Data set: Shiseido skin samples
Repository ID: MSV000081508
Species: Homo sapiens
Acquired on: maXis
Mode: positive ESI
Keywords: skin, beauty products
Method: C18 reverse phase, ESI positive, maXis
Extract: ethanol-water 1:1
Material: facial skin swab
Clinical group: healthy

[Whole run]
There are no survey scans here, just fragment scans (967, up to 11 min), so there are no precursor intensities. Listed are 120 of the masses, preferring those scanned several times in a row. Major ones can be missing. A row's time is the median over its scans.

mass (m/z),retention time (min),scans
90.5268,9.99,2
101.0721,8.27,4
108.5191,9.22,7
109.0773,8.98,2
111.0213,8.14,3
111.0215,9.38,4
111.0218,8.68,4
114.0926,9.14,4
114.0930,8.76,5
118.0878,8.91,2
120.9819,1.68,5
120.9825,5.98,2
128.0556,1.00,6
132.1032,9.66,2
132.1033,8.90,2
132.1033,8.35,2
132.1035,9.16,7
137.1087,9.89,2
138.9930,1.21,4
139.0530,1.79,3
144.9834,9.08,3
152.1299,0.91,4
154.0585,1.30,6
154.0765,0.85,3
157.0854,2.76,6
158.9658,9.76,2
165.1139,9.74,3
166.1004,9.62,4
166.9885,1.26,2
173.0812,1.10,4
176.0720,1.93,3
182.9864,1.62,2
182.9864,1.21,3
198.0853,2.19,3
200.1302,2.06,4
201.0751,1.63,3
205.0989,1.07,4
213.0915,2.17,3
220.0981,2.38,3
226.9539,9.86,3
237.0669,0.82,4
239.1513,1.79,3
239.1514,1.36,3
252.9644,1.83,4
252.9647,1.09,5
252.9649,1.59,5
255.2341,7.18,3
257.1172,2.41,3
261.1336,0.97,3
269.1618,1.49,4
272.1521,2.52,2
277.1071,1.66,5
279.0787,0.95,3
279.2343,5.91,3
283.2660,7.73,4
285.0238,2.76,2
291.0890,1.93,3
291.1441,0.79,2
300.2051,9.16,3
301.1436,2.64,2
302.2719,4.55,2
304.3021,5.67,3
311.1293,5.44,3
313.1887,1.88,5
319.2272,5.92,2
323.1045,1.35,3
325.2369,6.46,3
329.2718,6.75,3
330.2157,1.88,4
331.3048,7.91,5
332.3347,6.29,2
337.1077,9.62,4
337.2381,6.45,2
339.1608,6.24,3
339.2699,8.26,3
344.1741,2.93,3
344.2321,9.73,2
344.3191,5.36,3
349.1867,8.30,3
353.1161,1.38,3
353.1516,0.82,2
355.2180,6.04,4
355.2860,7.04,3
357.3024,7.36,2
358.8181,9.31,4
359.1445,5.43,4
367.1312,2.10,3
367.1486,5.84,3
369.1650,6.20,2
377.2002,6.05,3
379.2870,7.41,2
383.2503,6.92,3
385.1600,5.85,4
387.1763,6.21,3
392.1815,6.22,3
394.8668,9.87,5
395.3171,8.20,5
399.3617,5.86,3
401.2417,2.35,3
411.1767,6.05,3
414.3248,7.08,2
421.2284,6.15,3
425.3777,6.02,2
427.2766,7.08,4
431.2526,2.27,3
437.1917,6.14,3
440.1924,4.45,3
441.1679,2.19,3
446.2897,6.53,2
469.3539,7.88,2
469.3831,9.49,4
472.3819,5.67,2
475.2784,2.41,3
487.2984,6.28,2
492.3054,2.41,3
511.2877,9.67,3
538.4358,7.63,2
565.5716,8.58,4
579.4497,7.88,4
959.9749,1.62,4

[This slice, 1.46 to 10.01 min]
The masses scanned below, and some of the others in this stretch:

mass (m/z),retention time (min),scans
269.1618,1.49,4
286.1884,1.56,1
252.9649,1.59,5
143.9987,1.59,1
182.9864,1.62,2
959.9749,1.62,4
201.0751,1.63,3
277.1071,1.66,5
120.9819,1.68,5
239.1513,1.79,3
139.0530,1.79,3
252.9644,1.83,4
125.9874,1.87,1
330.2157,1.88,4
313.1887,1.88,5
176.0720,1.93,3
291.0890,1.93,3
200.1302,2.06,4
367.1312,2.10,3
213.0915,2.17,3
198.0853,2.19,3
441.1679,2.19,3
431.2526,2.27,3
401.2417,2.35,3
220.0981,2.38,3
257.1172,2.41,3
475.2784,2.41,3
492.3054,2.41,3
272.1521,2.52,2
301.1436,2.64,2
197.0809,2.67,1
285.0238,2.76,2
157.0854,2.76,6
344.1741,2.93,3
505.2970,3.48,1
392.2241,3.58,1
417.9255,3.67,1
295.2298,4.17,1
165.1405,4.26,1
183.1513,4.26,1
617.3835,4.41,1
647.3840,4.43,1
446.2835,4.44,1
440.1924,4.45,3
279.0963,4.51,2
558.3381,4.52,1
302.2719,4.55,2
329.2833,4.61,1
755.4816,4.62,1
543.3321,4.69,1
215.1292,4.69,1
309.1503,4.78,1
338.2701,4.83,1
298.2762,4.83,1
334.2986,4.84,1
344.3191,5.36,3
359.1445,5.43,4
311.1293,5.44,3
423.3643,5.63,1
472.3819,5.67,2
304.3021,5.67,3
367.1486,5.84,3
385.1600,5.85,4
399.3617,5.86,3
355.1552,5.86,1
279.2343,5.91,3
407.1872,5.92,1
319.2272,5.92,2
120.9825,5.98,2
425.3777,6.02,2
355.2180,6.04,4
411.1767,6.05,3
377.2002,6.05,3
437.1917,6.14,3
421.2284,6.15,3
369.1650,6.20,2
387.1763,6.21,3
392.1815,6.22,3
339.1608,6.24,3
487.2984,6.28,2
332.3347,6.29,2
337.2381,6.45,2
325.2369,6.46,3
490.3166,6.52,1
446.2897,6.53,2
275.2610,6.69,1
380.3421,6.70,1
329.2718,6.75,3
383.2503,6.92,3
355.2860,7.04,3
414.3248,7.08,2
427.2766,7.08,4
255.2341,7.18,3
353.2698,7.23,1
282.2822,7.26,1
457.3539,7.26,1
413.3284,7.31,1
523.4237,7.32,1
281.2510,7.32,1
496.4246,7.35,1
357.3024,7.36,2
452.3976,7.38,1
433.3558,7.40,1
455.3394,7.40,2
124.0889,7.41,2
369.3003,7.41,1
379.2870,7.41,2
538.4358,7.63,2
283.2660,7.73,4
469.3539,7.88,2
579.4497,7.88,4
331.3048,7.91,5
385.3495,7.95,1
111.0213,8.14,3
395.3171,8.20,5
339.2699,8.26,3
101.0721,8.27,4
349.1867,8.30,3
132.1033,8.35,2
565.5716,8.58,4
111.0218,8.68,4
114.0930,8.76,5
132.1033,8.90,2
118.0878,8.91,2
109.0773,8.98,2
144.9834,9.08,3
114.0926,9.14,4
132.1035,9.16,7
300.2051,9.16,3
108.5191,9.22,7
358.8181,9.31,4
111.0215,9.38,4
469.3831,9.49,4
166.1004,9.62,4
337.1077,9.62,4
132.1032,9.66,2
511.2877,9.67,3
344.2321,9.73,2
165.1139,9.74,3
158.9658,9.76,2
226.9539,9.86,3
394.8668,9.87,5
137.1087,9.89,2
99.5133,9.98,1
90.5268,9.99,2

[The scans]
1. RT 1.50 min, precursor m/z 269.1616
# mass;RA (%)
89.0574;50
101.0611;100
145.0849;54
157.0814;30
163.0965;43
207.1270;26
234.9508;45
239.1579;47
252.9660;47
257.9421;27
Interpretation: Tentative composition C11H25O7+. A better scan would help confirm this.

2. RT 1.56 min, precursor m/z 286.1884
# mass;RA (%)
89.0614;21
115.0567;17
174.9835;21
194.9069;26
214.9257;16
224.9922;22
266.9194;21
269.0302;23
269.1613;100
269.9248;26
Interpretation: Ion formula C11H28NO7+; adduct and structure open. A better scan would help confirm this. Some main peaks are unassigned, so the spectrum may be mixed.

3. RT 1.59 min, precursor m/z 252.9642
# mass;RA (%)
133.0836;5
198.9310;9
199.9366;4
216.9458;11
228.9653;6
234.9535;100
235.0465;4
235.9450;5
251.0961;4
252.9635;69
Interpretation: Likely inorganic or metal-containing ion.

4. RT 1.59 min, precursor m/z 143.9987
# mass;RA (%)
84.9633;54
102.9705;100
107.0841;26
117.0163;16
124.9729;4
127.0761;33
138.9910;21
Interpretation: Likely inorganic or metal-containing ion. A better scan would help confirm this.

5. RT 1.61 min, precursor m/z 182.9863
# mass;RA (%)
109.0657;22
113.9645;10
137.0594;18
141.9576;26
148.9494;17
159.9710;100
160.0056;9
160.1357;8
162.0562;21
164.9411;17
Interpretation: Likely inorganic or metal-containing ion. A better scan would help confirm this.

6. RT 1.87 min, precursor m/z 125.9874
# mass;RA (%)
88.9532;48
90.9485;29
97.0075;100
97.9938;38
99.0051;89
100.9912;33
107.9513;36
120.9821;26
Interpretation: Likely inorganic or metal-containing ion. A better scan would help confirm this.

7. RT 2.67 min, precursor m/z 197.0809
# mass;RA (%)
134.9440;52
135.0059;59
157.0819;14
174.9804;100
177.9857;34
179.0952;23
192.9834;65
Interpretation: Ion formula C8H14NaO4+; adduct and structure open. This ion alone may not settle the call.

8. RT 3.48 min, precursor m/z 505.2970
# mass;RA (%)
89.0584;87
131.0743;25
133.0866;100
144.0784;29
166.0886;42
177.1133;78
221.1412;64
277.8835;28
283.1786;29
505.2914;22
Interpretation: Small ions: 89.0584 C4H9O2+. Possible markers: 89.0584 (polyethylene glycol unit). Formula: undetermined. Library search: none.

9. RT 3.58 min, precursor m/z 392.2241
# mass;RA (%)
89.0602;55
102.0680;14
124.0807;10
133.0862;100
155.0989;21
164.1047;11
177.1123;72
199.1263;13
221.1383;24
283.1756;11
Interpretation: Small ions: 89.0602 C4H9O2+. Possible markers: 89.0602 (polyethylene glycol unit). Formula: undetermined. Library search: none.

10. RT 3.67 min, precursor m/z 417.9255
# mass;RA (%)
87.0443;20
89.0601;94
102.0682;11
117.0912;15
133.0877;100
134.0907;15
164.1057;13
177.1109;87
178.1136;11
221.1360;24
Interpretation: Small ions: 89.0601 C4H9O2+, 87.0443 C4H7O2+. Possible markers: 89.0601 (polyethylene glycol unit). Formula: undetermined. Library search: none.

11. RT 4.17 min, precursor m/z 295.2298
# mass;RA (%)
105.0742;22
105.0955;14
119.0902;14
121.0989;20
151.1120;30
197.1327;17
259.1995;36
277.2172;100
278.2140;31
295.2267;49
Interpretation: Likely formula C18H30O3 ([M+H]+, ion C18H31O3+). Class: Fatty Acyls.
Annotated peaks:
- 151.1120: C10H15O+
- 197.1327: C15H17+
- 277.2172: C18H29O2+ loss of H2O
- 295.2267: precursor

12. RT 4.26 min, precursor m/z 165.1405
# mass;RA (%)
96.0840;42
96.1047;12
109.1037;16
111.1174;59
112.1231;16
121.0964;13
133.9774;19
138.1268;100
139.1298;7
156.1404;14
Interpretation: Likely formula C10H16N2 ([M+H]+, ion C10H17N2+). A better scan would help confirm this.
Candidates for C10H16N2 [M+H]+, with the chance of each:
- 28% 2,5-diisocyano-2,5-dimethylhexane, [C-]#[N+]C(C)(C)CCC(C)(C)[N+]#[C-]
- 12% 1,8-diisocyanooctane, [C-]#[N+]CCCCCCCC[N+]#[C-]
- 9% 2,2,5,5-tetramethylhexanedinitrile, CC(C)(C#N)CCC(C)(C)C#N
- 4% 2,5-diisocyano-2,4-dimethylhexane, [C-]#[N+]C(C)C(C)CC(C)(C)[N+]#[C-]
- 47% none of these
Annotated peaks:
- 111.1174: C8H15+ loss of C2H2N2
- 138.1268: C9H16N+ loss of HCN

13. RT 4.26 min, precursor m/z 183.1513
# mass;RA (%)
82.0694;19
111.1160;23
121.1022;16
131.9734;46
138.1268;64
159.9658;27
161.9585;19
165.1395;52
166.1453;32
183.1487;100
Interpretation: Tentative composition C10H19N2O+. A better scan would help confirm this.
Annotated peaks:
- 111.1160: C8H15+ loss of C2H4N2O
- 121.1022: C9H13+ loss of CH6N2O
- 138.1268: C9H16N+ loss of CH3NO
- 165.1395: C10H17N2+ loss of H2O
- 183.1487: precursor

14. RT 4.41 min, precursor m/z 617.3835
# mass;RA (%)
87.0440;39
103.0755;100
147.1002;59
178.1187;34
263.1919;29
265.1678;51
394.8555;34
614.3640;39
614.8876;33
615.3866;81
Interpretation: Small ions: 87.0440 C4H7O2+. Formula: undetermined. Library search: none.

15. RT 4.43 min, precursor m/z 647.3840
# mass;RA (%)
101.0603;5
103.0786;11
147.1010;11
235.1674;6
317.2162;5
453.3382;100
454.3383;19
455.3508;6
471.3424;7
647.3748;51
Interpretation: Tentative composition C36H55O10+.
Candidates for C36H54O10 [M+H]+, with the chance of each:
- 14% CC1(C(=O)O)CCC2(C)CCC3(C)C(=CC(=O)C4C5(C)CCC(OC6OC(C(=O)O)C(O)C(O)C6O)C(C)(C)C5CCC43C)C2C1
- 86% none of these
Annotated peaks:
- 101.0603: C5H9O2+
- 147.1010: C7H15O3+
- 235.1674: C15H23O2+
- 455.3508: C30H47O3+
- 471.3424: C30H47O4+
- 647.3748: precursor

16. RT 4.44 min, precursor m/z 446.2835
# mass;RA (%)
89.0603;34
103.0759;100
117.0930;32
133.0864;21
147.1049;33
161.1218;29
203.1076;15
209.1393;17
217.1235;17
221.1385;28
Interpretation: Small ions: 117.0930 C6H13O2+, 89.0603 C4H9O2+. Possible markers: 89.0603 (polyethylene glycol unit). Formula: undetermined. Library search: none.

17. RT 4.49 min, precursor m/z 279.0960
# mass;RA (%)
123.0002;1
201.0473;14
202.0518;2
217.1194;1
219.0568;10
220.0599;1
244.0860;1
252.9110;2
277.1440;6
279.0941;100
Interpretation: [M+H]+ of C18H15OP; best candidate, uncertain: Triphenylphosphine oxide, O=P(c1ccccc1)(c1ccccc1)c1ccccc1.

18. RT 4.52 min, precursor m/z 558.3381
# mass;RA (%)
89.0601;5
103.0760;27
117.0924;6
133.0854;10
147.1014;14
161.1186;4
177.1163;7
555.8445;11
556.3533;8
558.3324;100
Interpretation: Small ions: 89.0601 C4H9O2+. Possible markers: 89.0601 (polyethylene glycol unit). Formula: undetermined. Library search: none.

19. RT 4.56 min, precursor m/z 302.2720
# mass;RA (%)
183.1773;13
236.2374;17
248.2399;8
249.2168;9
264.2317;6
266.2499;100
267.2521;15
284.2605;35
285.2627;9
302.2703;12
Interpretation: A weak lead: SPB 17:1;O3, C17H35NO3, [M+H]+.
Annotated peaks:
- 236.2374: C16H30N+
- 248.2399: C17H30N+ loss of 3 H2O
- 266.2499: C17H32NO+ loss of 2 H2O
- 284.2605: C17H34NO2+ loss of H2O
- 302.2703: precursor

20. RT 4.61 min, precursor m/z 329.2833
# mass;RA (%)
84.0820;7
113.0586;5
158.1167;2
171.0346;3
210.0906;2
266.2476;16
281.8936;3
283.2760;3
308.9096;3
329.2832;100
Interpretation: Tentative composition C18H37N2O3+. A better scan would help confirm this.
Annotated peaks:
- 84.0820: C5H10N+
- 113.0586: C6H9O2+
- 158.1167: C8H16NO2+
- 266.2476: C17H32NO+ loss of CH5NO2
- 283.2760: C17H35N2O+ loss of CH2O2
- 329.2832: precursor

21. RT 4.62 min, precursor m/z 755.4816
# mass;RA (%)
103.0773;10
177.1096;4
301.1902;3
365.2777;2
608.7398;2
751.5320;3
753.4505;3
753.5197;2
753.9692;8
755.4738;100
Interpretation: Small ions: 103.0773 C5H11O2+. Formula: undetermined. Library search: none.

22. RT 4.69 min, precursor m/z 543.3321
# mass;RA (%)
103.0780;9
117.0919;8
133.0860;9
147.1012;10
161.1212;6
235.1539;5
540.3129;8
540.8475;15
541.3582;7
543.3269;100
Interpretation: Formula: undetermined. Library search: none.

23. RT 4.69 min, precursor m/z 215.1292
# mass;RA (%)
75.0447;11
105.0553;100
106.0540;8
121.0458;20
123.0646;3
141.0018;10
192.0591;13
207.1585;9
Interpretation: Small ions: 75.0447 C3H7O2+. Candidate ion formulas, none certain: C11H19O4+, score 0.17. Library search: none.

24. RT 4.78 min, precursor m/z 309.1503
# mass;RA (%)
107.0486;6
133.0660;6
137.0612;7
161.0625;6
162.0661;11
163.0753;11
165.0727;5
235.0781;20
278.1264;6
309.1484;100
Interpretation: Tentative composition C20H21O3+. A better scan would help confirm this.
Annotated peaks:
- 107.0486: C7H7O+
- 133.0660: C9H9O+
- 137.0612: C8H9O2+
- 163.0753: C10H11O2+
- 235.0781: C16H11O2+ loss of C4H10O
- 309.1484: precursor

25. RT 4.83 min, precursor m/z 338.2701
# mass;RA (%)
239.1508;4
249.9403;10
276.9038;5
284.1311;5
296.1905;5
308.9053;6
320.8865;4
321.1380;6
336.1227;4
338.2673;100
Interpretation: Tentative composition C18H37NNaO3+. This ion alone may not settle the call.

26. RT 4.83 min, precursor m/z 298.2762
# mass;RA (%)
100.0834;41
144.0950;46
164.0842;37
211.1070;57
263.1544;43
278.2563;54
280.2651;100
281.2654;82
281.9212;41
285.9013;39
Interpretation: Tentative composition C18H36NO2+. Some main peaks are unassigned, so the spectrum may be mixed.

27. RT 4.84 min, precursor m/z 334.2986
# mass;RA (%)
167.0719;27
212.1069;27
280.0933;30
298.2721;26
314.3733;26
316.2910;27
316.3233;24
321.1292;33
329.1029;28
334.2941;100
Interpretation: Tentative composition C18H40NO4+. A better scan would help confirm this. Some main peaks are unassigned, so the spectrum may be mixed.

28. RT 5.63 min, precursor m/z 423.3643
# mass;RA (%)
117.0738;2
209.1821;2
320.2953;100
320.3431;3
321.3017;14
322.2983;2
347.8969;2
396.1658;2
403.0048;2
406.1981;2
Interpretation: [M+H]+ of C25H46N2O3; a weak lead is CCCCCC=CCC=CCCCCCCCC(=O)NCCC[N+](C)(C)CC(=O)[O-] or something close to it.
Annotated peaks:
- 320.2953: C21H38NO+

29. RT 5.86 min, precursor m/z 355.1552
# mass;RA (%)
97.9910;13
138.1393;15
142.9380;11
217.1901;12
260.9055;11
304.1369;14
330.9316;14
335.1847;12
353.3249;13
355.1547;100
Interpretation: Formula: undetermined. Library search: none.

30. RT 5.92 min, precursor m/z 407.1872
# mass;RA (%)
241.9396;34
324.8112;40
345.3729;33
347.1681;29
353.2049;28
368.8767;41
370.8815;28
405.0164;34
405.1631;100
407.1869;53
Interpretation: Mass differences fit C2H4O2 to 347.1681. Formula: undetermined. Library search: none.

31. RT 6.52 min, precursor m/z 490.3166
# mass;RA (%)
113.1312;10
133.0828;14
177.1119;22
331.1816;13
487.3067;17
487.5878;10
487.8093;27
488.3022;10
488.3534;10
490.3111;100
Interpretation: Small ions: 113.1312 C8H17+. Formula: undetermined. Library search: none.

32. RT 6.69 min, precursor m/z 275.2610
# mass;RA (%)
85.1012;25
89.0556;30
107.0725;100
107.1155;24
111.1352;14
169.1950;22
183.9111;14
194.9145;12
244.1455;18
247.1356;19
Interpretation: Tentative composition C16H35O3+. A better scan would help confirm this. Some main peaks are unassigned, so the spectrum may be mixed.

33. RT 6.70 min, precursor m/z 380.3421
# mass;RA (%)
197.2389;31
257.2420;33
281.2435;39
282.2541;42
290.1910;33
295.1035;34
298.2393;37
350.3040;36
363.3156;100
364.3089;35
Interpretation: Tentative composition C20H46NO5+. A better scan would help confirm this. Some main peaks are unassigned, so the spectrum may be mixed.

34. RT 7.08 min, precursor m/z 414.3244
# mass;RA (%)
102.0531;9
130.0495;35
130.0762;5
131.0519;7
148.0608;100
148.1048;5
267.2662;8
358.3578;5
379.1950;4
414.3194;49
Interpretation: [M+H]+ of C23H43NO5; probably Glu-C18:0, CCCCCCCCCCCCCCCCCC(=O)NC(CCC(=O)O)C(=O)O or a near isomer. Class: Carboxylic acids and derivatives.
Annotated peaks:
- 130.0495: C5H8NO3+
- 148.0608: C5H10NO4+
- 267.2662: C18H35O+
- 414.3194: precursor

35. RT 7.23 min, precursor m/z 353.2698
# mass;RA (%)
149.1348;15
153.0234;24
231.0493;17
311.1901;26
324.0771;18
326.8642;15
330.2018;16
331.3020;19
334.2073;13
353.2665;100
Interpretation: Ion formula C19H38NaO4+; adduct and structure open. This ion alone may not settle the call. Some main peaks are unassigned, so the spectrum may be mixed.

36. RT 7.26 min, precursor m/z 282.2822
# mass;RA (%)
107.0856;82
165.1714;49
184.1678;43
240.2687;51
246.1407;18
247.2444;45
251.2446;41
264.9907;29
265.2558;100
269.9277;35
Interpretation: Likely formula C18H35NO ([M+H]+, ion C18H36NO+). A better scan would help confirm this.
Annotated peaks:
- 107.0856: C8H11+
- 184.1678: C11H22NO+ loss of C7H14
- 240.2687: C16H34N+ loss of C2H2O
- 247.2444: C18H31+ loss of H2O + NH3
- 265.2558: C18H33O+ loss of NH3

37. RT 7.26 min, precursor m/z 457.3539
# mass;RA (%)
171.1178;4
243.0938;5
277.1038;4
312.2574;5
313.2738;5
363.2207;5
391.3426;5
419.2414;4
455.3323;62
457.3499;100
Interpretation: Tentative composition C26H49O6+. A better scan would help confirm this.

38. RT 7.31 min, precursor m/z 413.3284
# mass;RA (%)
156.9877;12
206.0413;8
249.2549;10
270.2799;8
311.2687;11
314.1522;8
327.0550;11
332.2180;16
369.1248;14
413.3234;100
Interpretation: Tentative composition C22H46NaO5+. This ion alone may not settle the call.

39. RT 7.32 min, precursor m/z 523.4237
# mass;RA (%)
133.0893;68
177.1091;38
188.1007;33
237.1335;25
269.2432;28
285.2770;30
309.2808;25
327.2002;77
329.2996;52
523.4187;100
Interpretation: Tentative composition C28H59O8+. This ion alone may not settle the call. Some main peaks are unassigned, so the spectrum may be mixed.

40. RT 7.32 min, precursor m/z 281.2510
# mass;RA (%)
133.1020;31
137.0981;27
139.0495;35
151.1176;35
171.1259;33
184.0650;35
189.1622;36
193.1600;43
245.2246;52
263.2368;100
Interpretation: Ion formula C18H33O2+; adduct and structure open. A better scan would help confirm this.

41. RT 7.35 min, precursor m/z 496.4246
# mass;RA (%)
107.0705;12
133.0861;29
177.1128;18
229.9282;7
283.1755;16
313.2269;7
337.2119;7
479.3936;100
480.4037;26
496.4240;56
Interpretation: [M+NH4]+ of C26H54O7; a weak lead is 3,6,9,12,15,18-Hexaoxadotriacontan-1-ol, CCCCCCCCCCCCCCOCCOCCOCCOCCOCCOCCO or something close to it. A better scan would help confirm this.
Annotated peaks:
- 107.0705: C4H11O3+
- 283.1755: C12H27O7+
- 479.3936: C26H55O7+ loss of NH3
- 496.4240: precursor

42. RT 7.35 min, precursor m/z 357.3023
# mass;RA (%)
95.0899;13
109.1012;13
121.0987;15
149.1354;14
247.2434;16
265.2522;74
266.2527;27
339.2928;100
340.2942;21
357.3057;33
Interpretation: Likely formula C21H40O4 ([M+H]+, ion C21H41O4+).
Annotated peaks:
- 109.1012: C8H13+
- 247.2434: C18H31+
- 265.2522: C18H33O+ loss of C3H8O3
- 339.2928: C21H39O3+ loss of H2O

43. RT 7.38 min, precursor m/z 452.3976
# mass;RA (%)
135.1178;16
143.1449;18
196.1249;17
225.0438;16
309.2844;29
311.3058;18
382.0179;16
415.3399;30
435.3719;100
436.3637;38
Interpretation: Ion formula C24H54NO6+; adduct and structure open. A better scan would help confirm this.

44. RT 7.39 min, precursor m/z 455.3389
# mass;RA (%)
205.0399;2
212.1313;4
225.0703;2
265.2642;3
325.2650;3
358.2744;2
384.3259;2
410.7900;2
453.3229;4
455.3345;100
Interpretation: Ion formula C24H48NaO6+; adduct and structure open. This ion alone may not settle the call.

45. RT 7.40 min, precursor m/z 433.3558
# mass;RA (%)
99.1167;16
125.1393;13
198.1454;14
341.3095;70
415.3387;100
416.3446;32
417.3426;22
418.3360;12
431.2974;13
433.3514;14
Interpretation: Tentative composition C24H49O6+. A better scan would help confirm this. Some main peaks are unassigned, so the spectrum may be mixed.

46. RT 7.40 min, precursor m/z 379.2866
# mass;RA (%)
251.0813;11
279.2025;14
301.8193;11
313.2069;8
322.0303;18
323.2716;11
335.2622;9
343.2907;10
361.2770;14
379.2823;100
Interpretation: Appears at about the same time as scan 42, and the two masses fit one molecule, C21H40O4, as [M+H]+ there and [M+Na]+ here. The ion is then C21H40NaO4+.

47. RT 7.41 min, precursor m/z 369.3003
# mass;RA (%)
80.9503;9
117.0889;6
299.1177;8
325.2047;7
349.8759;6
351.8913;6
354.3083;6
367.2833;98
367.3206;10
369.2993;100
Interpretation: Tentative composition C22H41O4+. A better scan would help confirm this.

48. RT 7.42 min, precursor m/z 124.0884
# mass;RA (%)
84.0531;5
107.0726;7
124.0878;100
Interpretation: Tentative composition C6H10N3+. A better scan would help confirm this.

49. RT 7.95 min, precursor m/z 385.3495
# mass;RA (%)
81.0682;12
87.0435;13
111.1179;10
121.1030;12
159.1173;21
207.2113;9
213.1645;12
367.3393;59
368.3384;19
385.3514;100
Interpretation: Tentative composition C27H45O+. Class: Steroids and steroid derivatives.
Candidates for C27H44O [M+H]+, with the chance of each:
- 8% Vitamin D3, C=C1CCC(O)CC1=CC=C1CCCC2(C)C1CCC2C(C)CCCC(C)C
- 3% Previtamin D3, CC1=C(C=CC2=CCCC3(C)C2CCC3C(C)CCCC(C)C)CC(O)CC1
- 89% none of these
Annotated peaks:
- 81.0682: C6H9+
- 111.1179: C8H15+
- 121.1030: C9H13+
- 159.1173: C12H15+
- 207.2113: C15H27+
- 213.1645: C16H21+
- 367.3393: C27H43+ loss of H2O
- 385.3514: precursor

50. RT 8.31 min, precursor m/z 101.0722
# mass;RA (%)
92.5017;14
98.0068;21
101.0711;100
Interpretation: Tentative composition C4H9N2O+. A better scan would help confirm this.

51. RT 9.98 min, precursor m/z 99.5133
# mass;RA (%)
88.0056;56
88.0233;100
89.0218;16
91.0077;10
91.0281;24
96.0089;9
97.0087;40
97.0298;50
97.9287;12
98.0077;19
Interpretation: Formula: undetermined. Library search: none.

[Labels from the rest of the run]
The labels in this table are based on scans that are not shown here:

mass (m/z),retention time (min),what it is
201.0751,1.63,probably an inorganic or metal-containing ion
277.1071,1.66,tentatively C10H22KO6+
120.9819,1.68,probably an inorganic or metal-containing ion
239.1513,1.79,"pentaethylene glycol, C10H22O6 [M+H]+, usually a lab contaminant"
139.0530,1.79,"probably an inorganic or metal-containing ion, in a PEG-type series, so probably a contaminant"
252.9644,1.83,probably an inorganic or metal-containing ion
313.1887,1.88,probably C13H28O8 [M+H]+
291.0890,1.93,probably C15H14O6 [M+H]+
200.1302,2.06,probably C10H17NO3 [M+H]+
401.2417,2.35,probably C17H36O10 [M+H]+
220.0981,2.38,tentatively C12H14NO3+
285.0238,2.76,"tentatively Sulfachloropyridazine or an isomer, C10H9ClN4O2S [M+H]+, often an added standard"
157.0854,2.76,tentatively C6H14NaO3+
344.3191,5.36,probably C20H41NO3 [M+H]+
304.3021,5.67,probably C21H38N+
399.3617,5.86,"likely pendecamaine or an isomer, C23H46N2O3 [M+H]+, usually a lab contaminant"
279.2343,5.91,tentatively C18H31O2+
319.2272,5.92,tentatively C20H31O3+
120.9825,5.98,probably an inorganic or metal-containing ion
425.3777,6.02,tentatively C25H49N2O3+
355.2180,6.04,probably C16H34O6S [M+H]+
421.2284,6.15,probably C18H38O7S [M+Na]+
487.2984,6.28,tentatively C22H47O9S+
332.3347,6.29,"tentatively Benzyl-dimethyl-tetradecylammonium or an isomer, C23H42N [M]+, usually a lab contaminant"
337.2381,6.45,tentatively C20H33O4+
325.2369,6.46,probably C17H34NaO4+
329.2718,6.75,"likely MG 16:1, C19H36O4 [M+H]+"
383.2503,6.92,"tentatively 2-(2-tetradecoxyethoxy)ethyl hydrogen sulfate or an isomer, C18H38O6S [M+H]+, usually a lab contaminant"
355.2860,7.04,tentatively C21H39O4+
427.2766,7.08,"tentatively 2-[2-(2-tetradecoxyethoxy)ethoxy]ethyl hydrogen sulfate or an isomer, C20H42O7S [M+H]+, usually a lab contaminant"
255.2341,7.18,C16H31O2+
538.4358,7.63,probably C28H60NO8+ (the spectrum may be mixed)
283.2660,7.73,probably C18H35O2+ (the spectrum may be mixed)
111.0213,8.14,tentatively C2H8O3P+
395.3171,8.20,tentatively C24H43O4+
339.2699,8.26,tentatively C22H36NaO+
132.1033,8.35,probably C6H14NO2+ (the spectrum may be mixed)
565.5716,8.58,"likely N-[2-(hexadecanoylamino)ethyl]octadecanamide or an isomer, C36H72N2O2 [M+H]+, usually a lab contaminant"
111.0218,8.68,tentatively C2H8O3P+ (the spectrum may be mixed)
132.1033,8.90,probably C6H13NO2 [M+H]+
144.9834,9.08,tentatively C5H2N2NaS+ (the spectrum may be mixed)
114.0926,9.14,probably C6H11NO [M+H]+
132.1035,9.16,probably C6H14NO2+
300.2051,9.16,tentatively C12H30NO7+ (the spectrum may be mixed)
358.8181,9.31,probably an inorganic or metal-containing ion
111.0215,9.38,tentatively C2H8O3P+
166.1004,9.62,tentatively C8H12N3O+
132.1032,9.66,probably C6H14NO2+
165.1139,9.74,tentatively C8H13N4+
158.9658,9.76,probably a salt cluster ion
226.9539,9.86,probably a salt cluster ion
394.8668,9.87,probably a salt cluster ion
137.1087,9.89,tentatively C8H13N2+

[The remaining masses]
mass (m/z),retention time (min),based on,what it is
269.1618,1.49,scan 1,tentatively C11H25O7+
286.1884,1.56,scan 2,probably C11H28NO7+ (the spectrum may be mixed)
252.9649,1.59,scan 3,probably an inorganic or metal-containing ion
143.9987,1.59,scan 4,probably an inorganic or metal-containing ion
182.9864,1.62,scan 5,probably an inorganic or metal-containing ion
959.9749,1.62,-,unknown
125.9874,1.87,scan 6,probably an inorganic or metal-containing ion
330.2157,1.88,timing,probably [M+NH4]+ of the molecule that gives 313.1887 (C13H28O8)
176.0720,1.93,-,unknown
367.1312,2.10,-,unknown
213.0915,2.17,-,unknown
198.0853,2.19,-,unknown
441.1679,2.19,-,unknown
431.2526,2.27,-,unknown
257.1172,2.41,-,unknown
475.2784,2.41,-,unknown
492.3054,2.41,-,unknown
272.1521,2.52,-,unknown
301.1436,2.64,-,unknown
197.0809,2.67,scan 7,probably C8H14NaO4+
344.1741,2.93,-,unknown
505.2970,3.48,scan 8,unknown
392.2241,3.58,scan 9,unknown
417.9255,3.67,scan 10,unknown
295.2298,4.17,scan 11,probably C18H30O3 [M+H]+
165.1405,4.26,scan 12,probably C10H16N2 [M+H]+
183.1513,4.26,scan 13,tentatively C10H19N2O+
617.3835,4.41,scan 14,unknown
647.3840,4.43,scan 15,tentatively C36H55O10+
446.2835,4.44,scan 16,unknown
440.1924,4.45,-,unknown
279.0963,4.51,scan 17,"tentatively Triphenylphosphine oxide, C18H15OP [M+H]+, usually a lab contaminant"
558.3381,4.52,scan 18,unknown
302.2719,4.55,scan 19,"tentatively SPB 17:1;O3, C17H35NO3 [M+H]+"
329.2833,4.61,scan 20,tentatively C18H37N2O3+
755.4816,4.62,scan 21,unknown
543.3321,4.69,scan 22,unknown
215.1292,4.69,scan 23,unknown
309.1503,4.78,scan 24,tentatively C20H21O3+
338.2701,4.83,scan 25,tentatively C18H37NNaO3+
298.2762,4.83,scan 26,tentatively C18H36NO2+ (the spectrum may be mixed)
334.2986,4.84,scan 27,tentatively C18H40NO4+ (the spectrum may be mixed)
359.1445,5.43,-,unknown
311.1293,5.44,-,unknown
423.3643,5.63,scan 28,"tentatively CCCCCC=CCC=CCCCCCCCC(=O)NCCC[N+](C)(C)CC(=O)[O-] or an isomer, C25H46N2O3 [M+H]+"
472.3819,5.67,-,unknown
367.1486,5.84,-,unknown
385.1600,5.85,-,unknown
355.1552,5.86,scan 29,unknown
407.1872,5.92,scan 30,unknown
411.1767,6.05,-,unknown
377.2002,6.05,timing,probably [M+Na]+ of the molecule that gives 355.2180 (C16H34O6S)
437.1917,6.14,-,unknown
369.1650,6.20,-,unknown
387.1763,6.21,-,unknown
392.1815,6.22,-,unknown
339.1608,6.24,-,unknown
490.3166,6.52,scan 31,unknown
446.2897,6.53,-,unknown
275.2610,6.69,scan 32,tentatively C16H35O3+ (the spectrum may be mixed)
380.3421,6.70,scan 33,tentatively C20H46NO5+ (the spectrum may be mixed)
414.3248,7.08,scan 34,"likely Glu-C18:0 or an isomer, C23H43NO5 [M+H]+"
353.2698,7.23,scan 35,probably C19H38NaO4+ (the spectrum may be mixed)
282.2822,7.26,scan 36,probably C18H35NO [M+H]+
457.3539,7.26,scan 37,tentatively C26H49O6+
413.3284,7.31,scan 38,tentatively C22H46NaO5+
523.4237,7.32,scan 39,tentatively C28H59O8+ (the spectrum may be mixed)
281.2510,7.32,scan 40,probably C18H33O2+
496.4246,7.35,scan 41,"tentatively 3,6,9,12,15,18-Hexaoxadotriacontan-1-ol or an isomer, C26H54O7 [M+NH4]+, usually a lab contaminant"
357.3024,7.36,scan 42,probably C21H40O4 [M+H]+
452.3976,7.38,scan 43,probably C24H54NO6+
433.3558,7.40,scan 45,tentatively C24H49O6+ (the spectrum may be mixed)
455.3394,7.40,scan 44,probably C24H48NaO6+
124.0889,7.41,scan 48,tentatively C6H10N3+
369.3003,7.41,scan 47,tentatively C22H41O4+
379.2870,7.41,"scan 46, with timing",probably [M+Na]+ of the molecule that gives 357.3024 (C21H40O4)
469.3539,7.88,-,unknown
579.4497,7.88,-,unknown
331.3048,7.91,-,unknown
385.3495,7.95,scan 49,tentatively C27H45O+
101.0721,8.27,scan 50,tentatively C4H9N2O+
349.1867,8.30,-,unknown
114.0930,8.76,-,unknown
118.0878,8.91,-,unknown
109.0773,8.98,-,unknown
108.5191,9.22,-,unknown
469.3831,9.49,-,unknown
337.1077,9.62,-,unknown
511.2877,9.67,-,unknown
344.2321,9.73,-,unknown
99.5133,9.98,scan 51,unknown
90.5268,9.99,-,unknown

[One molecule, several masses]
- At 1.88 min, 2 masses probably come from one molecule, C13H28O8: 313.1887 [M+H]+ and 330.2157 [M+NH4]+.
- At 6.04 min, 2 masses probably come from one molecule, C16H34O6S: 355.2180 [M+H]+ and 377.2002 [M+Na]+.
- At 7.36 min, 2 masses probably come from one molecule, C21H40O4: 357.3024 [M+H]+ and 379.2870 [M+Na]+.